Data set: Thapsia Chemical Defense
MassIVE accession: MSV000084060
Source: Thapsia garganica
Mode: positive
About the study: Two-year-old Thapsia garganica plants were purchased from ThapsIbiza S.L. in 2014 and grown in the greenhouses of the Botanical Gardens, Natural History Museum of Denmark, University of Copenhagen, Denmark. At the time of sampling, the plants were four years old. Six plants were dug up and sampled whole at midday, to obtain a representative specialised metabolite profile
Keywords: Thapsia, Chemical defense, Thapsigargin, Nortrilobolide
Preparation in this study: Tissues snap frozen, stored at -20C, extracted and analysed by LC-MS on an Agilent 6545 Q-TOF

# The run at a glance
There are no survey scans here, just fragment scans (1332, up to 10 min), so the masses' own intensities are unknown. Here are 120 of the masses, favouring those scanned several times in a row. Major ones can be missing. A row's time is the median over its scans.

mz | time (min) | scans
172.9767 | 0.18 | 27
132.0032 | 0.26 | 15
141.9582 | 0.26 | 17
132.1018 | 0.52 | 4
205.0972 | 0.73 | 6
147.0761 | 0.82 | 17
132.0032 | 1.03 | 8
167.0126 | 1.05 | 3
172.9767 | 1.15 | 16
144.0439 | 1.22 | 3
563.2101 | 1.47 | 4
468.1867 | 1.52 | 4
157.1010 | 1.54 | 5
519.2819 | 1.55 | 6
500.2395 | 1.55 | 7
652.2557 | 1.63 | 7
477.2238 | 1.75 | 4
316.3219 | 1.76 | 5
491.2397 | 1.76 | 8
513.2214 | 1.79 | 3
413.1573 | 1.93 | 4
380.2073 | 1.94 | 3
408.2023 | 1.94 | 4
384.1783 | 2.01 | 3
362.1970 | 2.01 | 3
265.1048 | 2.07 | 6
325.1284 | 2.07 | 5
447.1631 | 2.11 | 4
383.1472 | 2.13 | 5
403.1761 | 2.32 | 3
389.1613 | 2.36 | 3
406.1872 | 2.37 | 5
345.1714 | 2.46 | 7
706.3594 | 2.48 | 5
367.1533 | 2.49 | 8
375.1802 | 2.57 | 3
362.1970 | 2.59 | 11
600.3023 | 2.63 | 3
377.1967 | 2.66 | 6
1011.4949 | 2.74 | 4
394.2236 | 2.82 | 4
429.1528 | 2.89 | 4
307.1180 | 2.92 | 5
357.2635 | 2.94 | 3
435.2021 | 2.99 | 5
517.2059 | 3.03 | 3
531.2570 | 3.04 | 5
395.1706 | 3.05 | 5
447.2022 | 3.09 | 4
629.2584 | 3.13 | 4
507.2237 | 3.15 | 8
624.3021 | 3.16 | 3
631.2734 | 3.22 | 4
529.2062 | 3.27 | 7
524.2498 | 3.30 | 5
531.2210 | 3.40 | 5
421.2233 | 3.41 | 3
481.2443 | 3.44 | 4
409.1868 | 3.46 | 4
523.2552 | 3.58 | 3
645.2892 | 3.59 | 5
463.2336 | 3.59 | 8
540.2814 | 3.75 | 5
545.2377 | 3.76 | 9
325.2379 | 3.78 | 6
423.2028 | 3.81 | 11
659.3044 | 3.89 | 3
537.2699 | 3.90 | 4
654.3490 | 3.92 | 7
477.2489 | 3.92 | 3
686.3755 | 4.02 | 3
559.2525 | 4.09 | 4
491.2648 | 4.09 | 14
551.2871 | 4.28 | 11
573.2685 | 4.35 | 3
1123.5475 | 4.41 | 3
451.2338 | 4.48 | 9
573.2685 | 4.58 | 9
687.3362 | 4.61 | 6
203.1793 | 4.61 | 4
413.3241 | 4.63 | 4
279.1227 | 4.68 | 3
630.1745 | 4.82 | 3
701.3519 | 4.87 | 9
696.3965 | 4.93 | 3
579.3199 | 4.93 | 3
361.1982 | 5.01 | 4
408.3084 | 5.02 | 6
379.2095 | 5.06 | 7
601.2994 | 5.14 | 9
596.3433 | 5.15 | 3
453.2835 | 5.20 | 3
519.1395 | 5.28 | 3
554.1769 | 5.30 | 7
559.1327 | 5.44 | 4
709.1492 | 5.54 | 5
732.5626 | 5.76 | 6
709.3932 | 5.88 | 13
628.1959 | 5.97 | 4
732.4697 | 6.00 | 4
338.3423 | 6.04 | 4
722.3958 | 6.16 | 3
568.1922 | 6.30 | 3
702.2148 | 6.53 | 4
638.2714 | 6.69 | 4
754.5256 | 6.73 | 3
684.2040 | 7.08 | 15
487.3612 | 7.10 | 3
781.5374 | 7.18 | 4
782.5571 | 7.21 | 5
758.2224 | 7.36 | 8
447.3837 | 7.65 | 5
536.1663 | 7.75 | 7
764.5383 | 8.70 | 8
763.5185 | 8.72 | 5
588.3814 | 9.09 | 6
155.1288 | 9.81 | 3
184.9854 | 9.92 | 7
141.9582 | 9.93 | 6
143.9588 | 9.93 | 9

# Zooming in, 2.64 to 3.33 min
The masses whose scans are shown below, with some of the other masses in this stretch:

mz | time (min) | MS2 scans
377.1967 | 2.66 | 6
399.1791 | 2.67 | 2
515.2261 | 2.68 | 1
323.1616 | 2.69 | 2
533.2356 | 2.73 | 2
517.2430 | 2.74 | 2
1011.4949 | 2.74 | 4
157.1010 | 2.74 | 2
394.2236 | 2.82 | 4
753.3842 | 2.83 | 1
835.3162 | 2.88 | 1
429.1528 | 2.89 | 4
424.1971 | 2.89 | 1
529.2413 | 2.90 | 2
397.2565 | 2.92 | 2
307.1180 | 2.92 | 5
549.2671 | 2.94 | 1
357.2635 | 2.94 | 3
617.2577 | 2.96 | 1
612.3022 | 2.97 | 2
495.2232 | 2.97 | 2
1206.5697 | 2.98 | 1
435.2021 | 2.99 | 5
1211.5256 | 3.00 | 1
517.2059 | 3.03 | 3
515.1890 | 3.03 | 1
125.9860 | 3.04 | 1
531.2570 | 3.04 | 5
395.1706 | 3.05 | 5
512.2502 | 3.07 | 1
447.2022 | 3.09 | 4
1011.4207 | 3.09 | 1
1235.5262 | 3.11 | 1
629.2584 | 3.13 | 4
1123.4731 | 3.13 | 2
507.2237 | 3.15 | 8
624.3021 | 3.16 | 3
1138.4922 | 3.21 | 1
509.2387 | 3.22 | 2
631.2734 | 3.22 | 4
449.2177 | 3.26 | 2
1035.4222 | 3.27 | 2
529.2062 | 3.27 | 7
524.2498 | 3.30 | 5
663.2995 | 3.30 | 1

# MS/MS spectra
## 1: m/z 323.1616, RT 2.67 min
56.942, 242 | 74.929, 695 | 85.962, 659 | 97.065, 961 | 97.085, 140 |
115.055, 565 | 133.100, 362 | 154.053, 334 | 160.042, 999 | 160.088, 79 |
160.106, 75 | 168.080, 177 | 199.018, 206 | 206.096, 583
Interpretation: Ion formula probably C19H24NaO3+. A better scan would help confirm this. Some main peaks are unassigned, so the spectrum may be mixed.

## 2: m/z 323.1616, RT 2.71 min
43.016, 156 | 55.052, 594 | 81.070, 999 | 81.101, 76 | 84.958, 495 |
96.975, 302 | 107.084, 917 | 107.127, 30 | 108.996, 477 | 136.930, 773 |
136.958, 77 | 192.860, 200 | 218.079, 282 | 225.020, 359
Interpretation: The ion is C19H24NaO3+. Another ion of the same compound would help confirm this. Some main peaks are unassigned, so the spectrum may be mixed.

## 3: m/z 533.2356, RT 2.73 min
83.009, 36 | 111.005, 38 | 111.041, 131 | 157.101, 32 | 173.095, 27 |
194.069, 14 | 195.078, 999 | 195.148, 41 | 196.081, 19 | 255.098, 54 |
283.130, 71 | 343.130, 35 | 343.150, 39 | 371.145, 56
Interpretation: The ion is C26H38NaO10+. A better scan would help confirm this. Estimated probability 0.91.
Peak formulas, by exact mass:
- 111.041: C4H8NaO2+
- 195.078: C12H12NaO+
- 255.098: C14H16NaO3+
- 283.130: C16H20NaO3+
- 371.145: C19H24NaO6+

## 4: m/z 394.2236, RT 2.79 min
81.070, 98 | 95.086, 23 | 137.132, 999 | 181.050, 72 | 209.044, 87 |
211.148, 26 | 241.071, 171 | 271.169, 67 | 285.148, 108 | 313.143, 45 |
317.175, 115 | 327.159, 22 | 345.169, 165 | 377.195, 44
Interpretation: Ion formula probably C21H32NO6+. Estimated probability 0.65.
Peak formulas, by exact mass:
- 81.070: C6H9+
- 137.132: C10H17+
- 181.050: C9H9O4+
- 209.044: C10H9O5+
- 241.071: C11H13O6+
- 271.169: C18H23O2+
- 285.148: C18H21O3+
- 313.143: C19H21O4+
- 317.175: C19H25O4+ (loss of C2H7NO2)
- 345.169: C20H25O5+
- 377.195: C21H29O6+ (loss of NH3)

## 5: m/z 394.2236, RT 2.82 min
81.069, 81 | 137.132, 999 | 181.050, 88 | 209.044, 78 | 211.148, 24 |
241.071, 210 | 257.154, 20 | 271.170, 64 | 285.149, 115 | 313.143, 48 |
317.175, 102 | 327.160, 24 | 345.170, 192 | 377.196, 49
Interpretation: Ion formula probably C21H32NO6+. Estimated probability 0.65.
Peak formulas, by exact mass:
- 81.069: C6H9+
- 137.132: C10H17+
- 181.050: C9H9O4+
- 209.044: C10H9O5+
- 241.071: C11H13O6+
- 271.170: C18H23O2+
- 285.149: C18H21O3+
- 313.143: C19H21O4+
- 317.175: C19H25O4+ (loss of C2H7NO2)
- 345.170: C20H25O5+
- 377.196: C21H29O6+ (loss of NH3)

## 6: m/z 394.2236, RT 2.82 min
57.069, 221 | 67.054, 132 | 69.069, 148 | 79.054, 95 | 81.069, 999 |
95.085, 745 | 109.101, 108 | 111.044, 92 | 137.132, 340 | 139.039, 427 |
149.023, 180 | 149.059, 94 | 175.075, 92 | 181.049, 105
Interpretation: Ion formula probably C21H32NO6+. Another ion of the same compound would help confirm this. Estimated probability 0.55.
Peak formulas, by exact mass:
- 57.069: C4H9+
- 67.054: C5H7+
- 69.069: C5H9+
- 79.054: C6H7+
- 81.069: C6H9+
- 95.085: C7H11+
- 109.101: C8H13+
- 111.044: C6H7O2+
- 137.132: C10H17+
- 139.039: C7H7O3+
- 149.023: C8H5O3+
- 149.059: C9H9O2+
- 175.075: C11H11O2+
- 181.049: C9H9O4+

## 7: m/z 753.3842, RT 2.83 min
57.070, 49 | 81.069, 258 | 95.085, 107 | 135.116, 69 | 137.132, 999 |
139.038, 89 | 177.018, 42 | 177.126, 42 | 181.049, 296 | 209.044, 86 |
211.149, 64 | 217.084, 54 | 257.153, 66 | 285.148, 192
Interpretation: Ranked ion formulas (unconfirmed): C42H57O12+, score 0.73. Top candidate: [M+H]+ of C42H56O12. Assuming C42H57O12+: assigned product ions: 285.148 C18H21O3+, 257.153 C17H21O2+, 211.149 C16H19+, 209.044 C10H9O5+, 181.049 C9H9O4+, 177.126 C12H17O+, 177.018 C9H5O4+, 139.038 C7H7O3+, 137.132 C10H17+, 135.116 C10H15+, 95.085 C7H11+, 81.069 C6H9+, 57.070 C4H9+. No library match.

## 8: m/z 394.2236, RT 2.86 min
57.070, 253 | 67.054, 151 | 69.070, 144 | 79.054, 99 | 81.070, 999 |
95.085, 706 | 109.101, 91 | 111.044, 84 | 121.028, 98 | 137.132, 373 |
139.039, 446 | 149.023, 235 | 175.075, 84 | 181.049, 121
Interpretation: Ranked ion formulas (unconfirmed): C21H32NO6+, score 0.52. Assuming C21H32NO6+: assigned product ions: 181.049 C9H9O4+, 175.075 C11H11O2+, 149.023 C8H5O3+, 139.039 C7H7O3+, 137.132 C10H17+, 121.028 C7H5O2+, 111.044 C6H7O2+, 109.101 C8H13+, 95.085 C7H11+, 81.070 C6H9+, 79.054 C6H7+, 69.070 C5H9+, 67.054 C5H7+, 57.070 C4H9+. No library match.

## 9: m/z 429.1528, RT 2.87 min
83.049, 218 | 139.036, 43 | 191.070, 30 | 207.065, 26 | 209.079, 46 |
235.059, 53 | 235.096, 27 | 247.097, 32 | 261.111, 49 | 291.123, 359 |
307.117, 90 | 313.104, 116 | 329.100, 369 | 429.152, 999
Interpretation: Ion C21H26NaO8+, likely [M+Na]+ of C21H26O8; structure open. Estimated probability 0.81.
Peak formulas, by exact mass:
- 83.049: C5H7O+
- 139.036: C5H8NaO3+
- 191.070: C11H11O3+
- 207.065: C11H11O4+
- 209.079: C11H13O4+
- 235.059: C12H11O5+
- 235.096: C13H15O4+
- 247.097: C14H15O4+
- 261.111: C15H17O4+
- 291.123: C16H19O5+
- 307.117: C16H19O6+
- 313.104: C16H18NaO5+
- 429.152: C21H26NaO8+ (precursor)

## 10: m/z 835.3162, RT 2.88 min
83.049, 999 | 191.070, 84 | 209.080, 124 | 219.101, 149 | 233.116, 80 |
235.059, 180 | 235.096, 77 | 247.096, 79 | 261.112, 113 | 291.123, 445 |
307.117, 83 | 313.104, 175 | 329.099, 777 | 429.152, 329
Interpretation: Appears at about the same time as scan 9, and the two masses fit one molecule, C21H26O8, as [M+Na]+ there and [2M+Na]+ here. So this ion is probably C42H52NaO16+.
Peak formulas, by exact mass:
- 83.049: C5H7O+
- 191.070: C11H11O3+
- 209.080: C11H13O4+
- 219.101: C13H15O3+
- 233.116: C14H17O3+
- 235.059: C12H11O5+
- 235.096: C13H15O4+
- 247.096: C14H15O4+
- 261.112: C15H17O4+
- 291.123: C16H19O5+
- 307.117: C16H19O6+
- 313.104: C16H18NaO5+
- 329.099: C16H18NaO6+

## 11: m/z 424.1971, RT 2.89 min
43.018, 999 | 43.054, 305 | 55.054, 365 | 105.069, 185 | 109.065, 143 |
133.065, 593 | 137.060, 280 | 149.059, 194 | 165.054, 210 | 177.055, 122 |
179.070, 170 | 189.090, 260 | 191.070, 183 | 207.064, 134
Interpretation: Appears at about the same time as scan 9, and the two masses fit one molecule, C21H26O8, as [M+Na]+ there and [M+NH4]+ here. That would make the ion C21H30NO8+.
Peak formulas, by exact mass:
- 43.018: C2H3O+
- 43.054: C3H7+
- 55.054: C4H7+
- 105.069: C8H9+
- 109.065: C7H9O+
- 133.065: C9H9O+
- 137.060: C8H9O2+
- 149.059: C9H9O2+
- 165.054: C9H9O3+
- 177.055: C10H9O3+
- 179.070: C10H11O3+
- 189.090: C12H13O2+
- 191.070: C11H11O3+
- 207.064: C11H11O4+

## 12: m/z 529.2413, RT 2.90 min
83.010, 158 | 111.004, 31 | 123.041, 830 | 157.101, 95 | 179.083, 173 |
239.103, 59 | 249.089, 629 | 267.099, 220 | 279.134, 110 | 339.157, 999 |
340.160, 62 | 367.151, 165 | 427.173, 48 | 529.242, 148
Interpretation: Ion formula probably C27H38NaO9+. Estimated probability 0.57.
Ranked candidates for C27H38O9 [M+Na]+:
- CC=C(C)C(=O)OC1C=C(C)C2C3OC(=O)C(C)(O)C3C(OC(=O)C(C)CC)CC(C)(OC(C)=O)C12 21%
- something else 79%
Peak formulas, by exact mass:
- 83.010: C2H4NaO2+
- 123.041: C5H8NaO2+
- 157.101: C12H13+
- 239.103: C14H16NaO2+
- 249.089: C15H14NaO2+
- 267.099: C15H16NaO3+
- 279.134: C17H20NaO2+
- 367.151: C20H24NaO5+
- 529.242: C27H38NaO9+ (precursor)

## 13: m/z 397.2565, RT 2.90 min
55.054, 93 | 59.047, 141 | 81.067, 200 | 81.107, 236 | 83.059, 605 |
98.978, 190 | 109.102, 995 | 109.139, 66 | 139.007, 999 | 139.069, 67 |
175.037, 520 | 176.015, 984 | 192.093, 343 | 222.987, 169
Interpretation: Ion formula probably C22H37O6+. A better scan would help confirm this. Some main peaks are unassigned, so the spectrum may be mixed.

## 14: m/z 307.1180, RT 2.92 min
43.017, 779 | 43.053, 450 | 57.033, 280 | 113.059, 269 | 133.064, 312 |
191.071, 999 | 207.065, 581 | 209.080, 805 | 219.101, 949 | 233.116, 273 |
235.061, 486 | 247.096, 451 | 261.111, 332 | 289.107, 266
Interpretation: The ion is C16H19O6+. Estimated probability 0.93.
Peak formulas, by exact mass:
- 43.017: C2H3O+
- 43.053: C3H7+
- 57.033: C3H5O+
- 113.059: C6H9O2+
- 133.064: C9H9O+
- 191.071: C11H11O3+
- 207.065: C11H11O4+
- 209.080: C11H13O4+ (loss of C5H6O2)
- 219.101: C13H15O3+ (loss of C3H4O3)
- 233.116: C14H17O3+ (loss of C2H2O3)
- 247.096: C14H15O4+ (loss of C2H4O2)
- 261.111: C15H17O4+ (loss of CH2O2)
- 289.107: C16H17O5+ (loss of H2O)

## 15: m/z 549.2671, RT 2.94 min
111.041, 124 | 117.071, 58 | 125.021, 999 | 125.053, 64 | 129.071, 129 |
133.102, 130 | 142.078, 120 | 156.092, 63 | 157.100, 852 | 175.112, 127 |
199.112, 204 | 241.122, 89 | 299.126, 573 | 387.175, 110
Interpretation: Ion formula probably C27H42NaO10+. A better scan would help confirm this. Estimated probability 0.69.
Peak formulas, by exact mass:
- 111.041: C4H8NaO2+
- 125.021: C4H6NaO3+
- 133.102: C10H13+
- 142.078: C11H10+•
- 157.100: C12H13+
- 175.112: C12H15O+
- 199.112: C14H15O+
- 241.122: C16H17O2+

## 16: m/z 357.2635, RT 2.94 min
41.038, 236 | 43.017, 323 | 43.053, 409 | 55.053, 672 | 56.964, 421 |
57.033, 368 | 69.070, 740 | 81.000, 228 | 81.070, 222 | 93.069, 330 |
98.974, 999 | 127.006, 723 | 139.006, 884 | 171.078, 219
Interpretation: Ion formula probably C20H37O5+. Some main peaks are unassigned, so the spectrum may be mixed.

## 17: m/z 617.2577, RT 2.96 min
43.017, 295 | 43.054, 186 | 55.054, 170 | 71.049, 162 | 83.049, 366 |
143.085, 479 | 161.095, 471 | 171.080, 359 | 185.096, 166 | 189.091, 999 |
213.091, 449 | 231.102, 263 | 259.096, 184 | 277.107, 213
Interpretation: [M+Na]+ of C30H42O12; best candidate, uncertain: CC=C(C)C(=O)OC1C(C)=C2C(C1OC(=O)CCC)C(C)(OC(C)=O)CC(OC(=O)CCC)C1(O)C2OC(=O)C1(C)O. A better scan would help confirm this. Estimated probability 0.64.
Ranked candidates for C30H42O12 [M+Na]+:
- CC=C(C)C(=O)OC1C(C)=C2C(C1OC(=O)CCC)C(C)(OC(C)=O)CC(OC(=O)CCC)C1(O)C2OC(=O)C1(C)O 64%
- something else 36%
Peak formulas, by exact mass:
- 43.017: C2H3O+
- 43.054: C3H7+
- 55.054: C4H7+
- 71.049: C4H7O+
- 83.049: C5H7O+
- 143.085: C11H11+
- 161.095: C11H13O+
- 171.080: C12H11O+
- 185.096: C13H13O+
- 189.091: C12H13O2+
- 213.091: C14H13O2+
- 231.102: C14H15O3+
- 259.096: C15H15O4+
- 277.107: C15H17O5+

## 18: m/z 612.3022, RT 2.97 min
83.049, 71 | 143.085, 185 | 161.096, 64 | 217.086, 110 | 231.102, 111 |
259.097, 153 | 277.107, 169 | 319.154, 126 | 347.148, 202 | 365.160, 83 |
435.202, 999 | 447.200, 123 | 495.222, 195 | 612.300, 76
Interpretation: Elutes with scan 17, and together they fit one molecule, C30H42O12, as [M+Na]+ there and [M+NH4]+ here. [M+NH4]+ of C30H42O12, probably CC=C(C)C(=O)OC1C(C)=C2C(C1OC(=O)CCC)C(C)(OC(C)=O)CC(OC(=O)CCC)C1(O)C2OC(=O)C1(C)O. Estimated probability 0.72.
Ranked candidates for C30H42O12 [M+NH4]+:
- CC=C(C)C(=O)OC1C(C)=C2C(C1OC(=O)CCC)C(C)(OC(C)=O)CC(OC(=O)CCC)C1(O)C2OC(=O)C1(C)O 72%
- something else 28%
Peak formulas, by exact mass:
- 83.049: C5H7O+
- 143.085: C11H11+
- 161.096: C11H13O+
- 217.086: C13H13O3+
- 231.102: C14H15O3+
- 259.097: C15H15O4+
- 277.107: C15H17O5+
- 319.154: C18H23O5+
- 347.148: C19H23O6+
- 365.160: C19H25O7+
- 435.202: C23H31O8+
- 447.200: C24H31O8+
- 495.222: C25H35O10+
- 612.300: C30H46NO12+ (precursor)

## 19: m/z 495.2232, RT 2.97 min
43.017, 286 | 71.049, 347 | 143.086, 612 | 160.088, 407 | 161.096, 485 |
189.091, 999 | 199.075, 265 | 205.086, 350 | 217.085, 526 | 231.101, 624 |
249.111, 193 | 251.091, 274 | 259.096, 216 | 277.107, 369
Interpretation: Ion C25H35O10+, likely [M+H]+ of C25H34O10; structure open. Another ion of the same compound would help confirm this. Estimated probability 0.80.
Peak formulas, by exact mass:
- 43.017: C2H3O+
- 71.049: C4H7O+
- 143.086: C11H11+
- 160.088: C11H12O+•
- 161.096: C11H13O+
- 189.091: C12H13O2+
- 199.075: C13H11O2+
- 205.086: C12H13O3+
- 217.085: C13H13O3+
- 231.101: C14H15O3+
- 249.111: C14H17O4+
- 251.091: C13H15O5+
- 259.096: C15H15O4+
- 277.107: C15H17O5+

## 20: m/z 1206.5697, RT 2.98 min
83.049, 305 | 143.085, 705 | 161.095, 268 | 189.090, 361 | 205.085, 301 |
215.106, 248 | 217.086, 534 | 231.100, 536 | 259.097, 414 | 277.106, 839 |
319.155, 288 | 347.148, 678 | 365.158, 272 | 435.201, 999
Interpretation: Comes out with scan 18, and together they fit one molecule, C30H42O12, as [M+NH4]+ there and [2M+NH4]+ here. The ion is then C60H88NO24+.
Peak formulas, by exact mass:
- 83.049: C5H7O+
- 143.085: C11H11+
- 161.095: C11H13O+
- 189.090: C12H13O2+
- 205.085: C12H13O3+
- 215.106: C14H15O2+
- 217.086: C13H13O3+
- 231.100: C14H15O3+
- 259.097: C18H13NO+•
- 277.106: C15H17O5+
- 319.155: C21H21NO2+•
- 347.148: C19H23O6+
- 365.158: C19H25O7+
- 435.201: C23H31O8+

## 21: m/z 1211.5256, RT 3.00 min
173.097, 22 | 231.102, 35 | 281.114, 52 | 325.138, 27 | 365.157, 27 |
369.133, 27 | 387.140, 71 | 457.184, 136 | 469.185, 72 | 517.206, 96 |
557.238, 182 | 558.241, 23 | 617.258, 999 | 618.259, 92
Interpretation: Appears at about the same time as scan 18, and the two masses fit one molecule, C30H42O12, as [M+NH4]+ there and [2M+Na]+ here. The ion is then C60H84NaO24+.

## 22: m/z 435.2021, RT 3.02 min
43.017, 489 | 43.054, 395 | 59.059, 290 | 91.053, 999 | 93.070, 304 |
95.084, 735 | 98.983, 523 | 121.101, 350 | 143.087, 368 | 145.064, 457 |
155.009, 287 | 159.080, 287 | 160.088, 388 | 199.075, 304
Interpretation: Ion formula probably C23H31O8+. Estimated probability 0.59.
Peak formulas, by exact mass:
- 43.017: C2H3O+
- 43.054: C3H7+
- 91.053: C7H7+
- 93.070: C7H9+
- 121.101: C9H13+
- 145.064: C10H9O+
- 159.080: C11H11O+
- 160.088: C11H12O+•
- 199.075: C13H11O2+

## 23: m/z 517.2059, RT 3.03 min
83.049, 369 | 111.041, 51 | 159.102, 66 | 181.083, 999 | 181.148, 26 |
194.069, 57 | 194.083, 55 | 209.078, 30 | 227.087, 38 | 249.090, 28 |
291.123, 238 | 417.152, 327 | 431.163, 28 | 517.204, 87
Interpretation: Comes out with scan 19, and the two masses fit one molecule, C25H34O10, as [M+H]+ there and [M+Na]+ here. The ion is then C25H34NaO10+.
Ranked candidates for C25H34O10 [M+Na]+:
- CC=C(C)C(=O)OC(c1cc(OC)c2c(c1)OCO2)C(C)OC(=O)C(C)(O)C(C)OC(=O)CCC 48%
- CC=C(C)C(=O)OC(c1cc(OC)c2c(c1)OCO2)C(C)OC(=O)C(O)C(C)OC(=O)CC(C)C 9%
- COc1cc(C(OC(=O)C=C(C)C)C(C)OC(=O)C(O)C(C)OC(=O)CC(C)C)cc2c1OCO2 3%
- something else 40%
Peak formulas, by exact mass:
- 83.049: C5H7O+
- 111.041: C4H8NaO2+
- 159.102: C8H15O3+
- 181.083: C8H14NaO3+
- 291.123: C16H19O5+
- 517.204: C25H34NaO10+ (precursor)

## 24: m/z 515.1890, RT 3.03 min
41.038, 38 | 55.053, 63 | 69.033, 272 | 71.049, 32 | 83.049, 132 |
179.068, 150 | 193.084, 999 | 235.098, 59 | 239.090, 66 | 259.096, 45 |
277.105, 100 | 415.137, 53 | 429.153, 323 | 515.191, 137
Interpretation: Ion C25H32NaO10+, likely [M+Na]+ of C25H32O10; structure open. Estimated probability 0.95.
Peak formulas, by exact mass:
- 55.053: C4H7+
- 69.033: C4H5O+
- 83.049: C5H7O+
- 179.068: C8H12NaO3+
- 193.084: C9H14NaO3+
- 239.090: C10H16NaO5+
- 259.096: C15H15O4+
- 515.191: C25H32NaO10+ (precursor)

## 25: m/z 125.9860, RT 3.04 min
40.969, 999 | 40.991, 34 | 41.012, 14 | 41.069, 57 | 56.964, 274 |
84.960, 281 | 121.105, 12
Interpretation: Likely inorganic or metal-containing ion. Estimated probability 0.80.

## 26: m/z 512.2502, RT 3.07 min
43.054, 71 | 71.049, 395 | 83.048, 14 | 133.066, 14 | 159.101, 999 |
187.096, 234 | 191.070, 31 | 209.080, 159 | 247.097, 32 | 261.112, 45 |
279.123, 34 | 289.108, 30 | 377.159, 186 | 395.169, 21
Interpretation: Ion C25H38NO10+, likely [M+NH4]+ of C25H34O10; structure open. Estimated probability 0.96.
Ranked candidates for C25H34O10 [M+NH4]+:
- CC=C(C)C(=O)OC(c1cc(OC)c2c(c1)OCO2)C(C)OC(=O)C(C)(O)C(C)OC(=O)CCC 14%
- something else 86%
Peak formulas, by exact mass:
- 43.054: C3H7+
- 71.049: C4H7O+
- 159.101: C8H15O3+
- 187.096: C9H15O4+
- 209.080: C11H13O4+
- 261.112: C15H17O4+
- 377.159: C20H25O7+

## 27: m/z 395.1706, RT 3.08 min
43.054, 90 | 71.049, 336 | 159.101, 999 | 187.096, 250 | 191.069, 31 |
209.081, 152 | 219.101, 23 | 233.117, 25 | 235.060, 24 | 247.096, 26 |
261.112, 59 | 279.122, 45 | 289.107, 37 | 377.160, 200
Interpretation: Ion formula probably C20H27O8+. Estimated probability 0.51.
Ranked candidates for C20H28O9 [M+H-H2O]+:
- CCCC(=O)OC(C)C(C)(O)C(=O)OC(C)C(O)c1cc(OC)c2c(c1)OCO2 18%
- something else 82%
Peak formulas, by exact mass:
- 43.054: C3H7+
- 71.049: C4H7O+
- 159.101: C8H15O3+
- 187.096: C9H15O4+
- 209.081: C11H13O4+
- 261.112: C15H17O4+
- 279.122: C15H19O5+
- 377.160: C20H25O7+ (loss of H2O)

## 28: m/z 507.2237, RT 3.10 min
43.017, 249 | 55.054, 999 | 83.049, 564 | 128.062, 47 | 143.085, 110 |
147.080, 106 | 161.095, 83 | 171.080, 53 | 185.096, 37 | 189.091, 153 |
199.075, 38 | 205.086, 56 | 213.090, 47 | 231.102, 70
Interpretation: Ion formula probably C26H35O10+. Estimated probability 0.59.
Peak formulas, by exact mass:
- 43.017: C2H3O+
- 55.054: C4H7+
- 83.049: C5H7O+
- 143.085: C11H11+
- 147.080: C10H11O+
- 161.095: C11H13O+
- 171.080: C12H11O+
- 189.091: C12H13O2+
- 205.086: C12H13O3+
- 213.090: C14H13O2+
- 231.102: C14H15O3+

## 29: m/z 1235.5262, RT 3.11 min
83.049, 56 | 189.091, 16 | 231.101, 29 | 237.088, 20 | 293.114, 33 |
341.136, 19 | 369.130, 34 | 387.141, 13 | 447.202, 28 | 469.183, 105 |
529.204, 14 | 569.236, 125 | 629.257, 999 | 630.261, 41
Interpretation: Ion formula probably C62H84NaO24+. Some main peaks are unassigned, so the spectrum may be mixed.

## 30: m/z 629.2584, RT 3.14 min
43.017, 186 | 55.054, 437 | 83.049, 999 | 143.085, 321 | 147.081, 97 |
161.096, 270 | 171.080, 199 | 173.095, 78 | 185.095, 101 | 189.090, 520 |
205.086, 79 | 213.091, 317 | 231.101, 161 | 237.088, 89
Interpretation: Ion formula probably C31H42NaO12+. A better scan would help confirm this. Estimated probability 0.79.
Peak formulas, by exact mass:
- 43.017: C2H3O+
- 55.054: C4H7+
- 83.049: C5H7O+
- 143.085: C11H11+
- 147.081: C10H11O+
- 161.096: C11H13O+
- 171.080: C12H11O+
- 173.095: C12H13O+
- 185.095: C13H13O+
- 189.090: C12H13O2+
- 205.086: C12H13O3+
- 213.091: C14H13O2+
- 231.101: C14H15O3+
- 237.088: C14H14NaO2+

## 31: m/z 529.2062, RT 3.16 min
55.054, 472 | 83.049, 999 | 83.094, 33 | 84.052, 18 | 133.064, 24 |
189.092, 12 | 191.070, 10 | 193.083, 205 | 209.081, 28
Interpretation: [M+Na]+ of C26H34O10; best candidate, uncertain: Neohelmanthicin A, CC=C(C)C(=O)OC(c1cc(OC)c2c(c1)OCO2)C(C)OC(=O)C(C)(O)C(C)OC(=O)C(C)=CC. Estimated probability 0.60.
Ranked candidates for C26H34O10 [M+Na]+:
- Neohelmanthicin A, CC=C(C)C(=O)OC(c1cc(OC)c2c(c1)OCO2)C(C)OC(=O)C(C)(O)C(C)OC(=O)C(C)=CC 60%
- something else 40%
Peak formulas, by exact mass:
- 55.054: C4H7+
- 83.049: C5H7O+
- 193.083: C9H14NaO3+

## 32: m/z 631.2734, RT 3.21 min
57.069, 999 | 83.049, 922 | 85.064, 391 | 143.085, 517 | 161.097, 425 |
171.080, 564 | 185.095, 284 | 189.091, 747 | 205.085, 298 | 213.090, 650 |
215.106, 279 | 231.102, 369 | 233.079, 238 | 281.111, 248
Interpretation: Ion formula probably C31H44NaO12+. A better scan would help confirm this. Estimated probability 0.69.
Peak formulas, by exact mass:
- 57.069: C4H9+
- 83.049: C5H7O+
- 85.064: C5H9O+
- 143.085: C11H11+
- 161.097: C11H13O+
- 171.080: C12H11O+
- 185.095: C13H13O+
- 189.091: C12H13O2+
- 205.085: C12H13O3+
- 213.090: C14H13O2+
- 215.106: C14H15O2+
- 231.102: C14H15O3+
- 233.079: C11H14NaO4+

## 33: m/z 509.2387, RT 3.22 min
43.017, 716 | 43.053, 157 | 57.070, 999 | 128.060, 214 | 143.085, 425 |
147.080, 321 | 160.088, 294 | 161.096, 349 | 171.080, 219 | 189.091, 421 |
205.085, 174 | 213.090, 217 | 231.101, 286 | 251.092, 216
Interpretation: Ion formula probably C26H37O10+. Estimated probability 0.86.
Peak formulas, by exact mass:
- 43.017: C2H3O+
- 43.053: C3H7+
- 57.070: C4H9+
- 143.085: C11H11+
- 147.080: C10H11O+
- 160.088: C11H12O+•
- 161.096: C11H13O+
- 171.080: C12H11O+
- 189.091: C12H13O2+
- 205.085: C12H13O3+
- 213.090: C14H13O2+
- 231.101: C14H15O3+
- 251.092: C13H15O5+

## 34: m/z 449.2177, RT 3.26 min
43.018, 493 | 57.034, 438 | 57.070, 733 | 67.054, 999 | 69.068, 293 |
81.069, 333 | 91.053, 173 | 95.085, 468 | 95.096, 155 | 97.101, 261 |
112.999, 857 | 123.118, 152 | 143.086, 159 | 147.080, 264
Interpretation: Ion formula probably C24H33O8+. Estimated probability 0.81.
Peak formulas, by exact mass:
- 43.018: C2H3O+
- 57.034: C3H5O+
- 57.070: C4H9+
- 67.054: C5H7+
- 81.069: C6H9+
- 95.085: C7H11+
- 97.101: C7H13+
- 143.086: C11H11+
- 147.080: C10H11O+

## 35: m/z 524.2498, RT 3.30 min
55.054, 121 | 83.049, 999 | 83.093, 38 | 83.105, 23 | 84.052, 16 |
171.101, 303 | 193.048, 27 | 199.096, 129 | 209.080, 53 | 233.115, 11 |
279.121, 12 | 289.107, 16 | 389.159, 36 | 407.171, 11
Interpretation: Comes out with scan 31, and the two masses fit one molecule, C26H34O10, as [M+Na]+ there and [M+NH4]+ here. So this ion is probably C26H38NO10+.
Ranked candidates for C26H34O10 [M+NH4]+:
- Neohelmanthicin A, CC=C(C)C(=O)OC(c1cc(OC)c2c(c1)OCO2)C(C)OC(=O)C(C)(O)C(C)OC(=O)C(C)=CC 53%
- CC=C(C)C(=O)OC(c1cc(OC)c2c(c1)OCO2)C(C)OC(=O)C(C)(OC(=O)C(C)=CC)C(C)O 4%
- something else 43%
Peak formulas, by exact mass:
- 55.054: C4H7+
- 83.049: C5H7O+
- 171.101: C9H15O3+
- 199.096: C10H15O4+
- 209.080: C11H13O4+

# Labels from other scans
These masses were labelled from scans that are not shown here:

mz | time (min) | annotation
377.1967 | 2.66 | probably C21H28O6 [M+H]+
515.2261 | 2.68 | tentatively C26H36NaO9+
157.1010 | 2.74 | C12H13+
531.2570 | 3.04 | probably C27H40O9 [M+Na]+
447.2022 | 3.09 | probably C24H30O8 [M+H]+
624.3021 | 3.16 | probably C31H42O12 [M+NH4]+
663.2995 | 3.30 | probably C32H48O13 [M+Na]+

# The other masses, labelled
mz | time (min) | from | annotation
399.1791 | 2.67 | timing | probably [M+Na]+ of the molecule that gives 377.1967 (C21H28O6)
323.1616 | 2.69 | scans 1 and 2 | tentatively C19H24NaO3+ (the spectrum may be mixed)
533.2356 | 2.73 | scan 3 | probably C26H38NaO10+
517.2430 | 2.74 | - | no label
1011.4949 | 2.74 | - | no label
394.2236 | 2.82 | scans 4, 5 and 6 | tentatively C21H32NO6+
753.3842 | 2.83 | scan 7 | no label
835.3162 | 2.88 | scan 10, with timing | probably [2M+Na]+ of the molecule that gives 424.1971 (C21H26O8)
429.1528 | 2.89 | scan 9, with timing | probably [M+Na]+ of the molecule that gives 424.1971 (C21H26O8)
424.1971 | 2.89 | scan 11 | probably C21H26O8 [M+NH4]+
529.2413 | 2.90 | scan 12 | tentatively C27H38NaO9+
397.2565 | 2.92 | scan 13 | tentatively C22H37O6+ (the spectrum may be mixed)
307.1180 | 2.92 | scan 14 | C16H19O6+
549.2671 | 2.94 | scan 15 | tentatively C27H42NaO10+
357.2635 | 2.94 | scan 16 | tentatively C20H37O5+ (the spectrum may be mixed)
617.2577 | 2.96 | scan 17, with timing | probably [M+Na]+ of the molecule that gives 612.3022 (C30H42O12)
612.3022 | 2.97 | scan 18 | likely CC=C(C)C(=O)OC1C(C)=C2C(C1OC(=O)CCC)C(C)(OC(C)=O)CC(OC(=O)CCC)C1(O)C2OC(=O)C1(C)O, C30H42O12 [M+NH4]+
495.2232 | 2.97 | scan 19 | probably C25H34O10 [M+H]+
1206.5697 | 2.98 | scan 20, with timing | probably [2M+NH4]+ of the molecule that gives 612.3022 (C30H42O12)
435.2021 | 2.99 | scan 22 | tentatively C23H31O8+
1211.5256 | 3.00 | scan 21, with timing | probably [2M+Na]+ of the molecule that gives 612.3022 (C30H42O12)
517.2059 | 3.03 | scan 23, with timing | probably [M+Na]+ of the molecule that gives 495.2232 (C25H34O10)
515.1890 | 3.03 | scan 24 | probably C25H32O10 [M+Na]+
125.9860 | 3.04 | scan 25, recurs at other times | probably an inorganic or metal-containing ion (perhaps background, or a peak's tail)
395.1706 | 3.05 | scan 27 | tentatively C20H27O8+
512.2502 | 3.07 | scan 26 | probably C25H34O10 [M+NH4]+
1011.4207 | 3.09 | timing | probably [2M+Na]+ of the molecule that gives 512.2502 (C25H34O10)
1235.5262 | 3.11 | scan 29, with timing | probably [2M+Na]+ of the molecule that gives 624.3021 (C31H42O12)
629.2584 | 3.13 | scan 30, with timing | probably [M+Na]+ of the molecule that gives 624.3021 (C31H42O12)
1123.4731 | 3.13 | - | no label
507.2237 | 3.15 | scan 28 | tentatively C26H35O10+
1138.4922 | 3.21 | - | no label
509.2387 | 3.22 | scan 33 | tentatively C26H37O10+
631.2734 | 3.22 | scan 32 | tentatively C31H44NaO12+
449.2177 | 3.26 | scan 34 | tentatively C24H33O8+
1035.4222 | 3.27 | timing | probably [2M+Na]+ of the molecule that gives 529.2062 (tentatively Neohelmanthicin A)
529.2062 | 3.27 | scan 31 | tentatively Neohelmanthicin A, C26H34O10 [M+Na]+
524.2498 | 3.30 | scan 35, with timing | probably [M+NH4]+ of the molecule that gives 529.2062 (tentatively Neohelmanthicin A)

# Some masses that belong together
- At 2.66 min, 2 masses probably come from one molecule, C21H28O6: 377.1967 [M+H]+ and 399.1791 [M+Na]+.
- At 2.89 min, 3 masses probably come from one molecule, C21H26O8: 424.1971 [M+NH4]+, 429.1528 [M+Na]+ and 835.3162 [2M+Na]+.
- At 2.97 min, 4 masses probably come from one molecule, likely CC=C(C)C(=O)OC1C(C)=C2C(C1OC(=O)CCC)C(C)(OC(C)=O)CC(OC(=O)CCC)C1(O)C2OC(=O)C1(C)O (C30H42O12): 612.3022 [M+NH4]+, 617.2577 [M+Na]+, 1211.5256 [2M+Na]+ and 1206.5697 [2M+NH4]+.
- At 2.97 min, 2 masses probably come from one molecule, C25H34O10: 495.2232 [M+H]+ and 517.2059 [M+Na]+.
- At 3.07 min, 2 masses probably come from one molecule, C25H34O10: 512.2502 [M+NH4]+ and 1011.4207 [2M+Na]+.
- At 3.16 min, 3 masses probably come from one molecule, C31H42O12: 624.3021 [M+NH4]+, 629.2584 [M+Na]+ and 1235.5262 [2M+Na]+.
- At 3.27 min, 3 masses probably come from one molecule, tentatively Neohelmanthicin A (C26H34O10): 529.2062 [M+Na]+, 524.2498 [M+NH4]+ and 1035.4222 [2M+Na]+.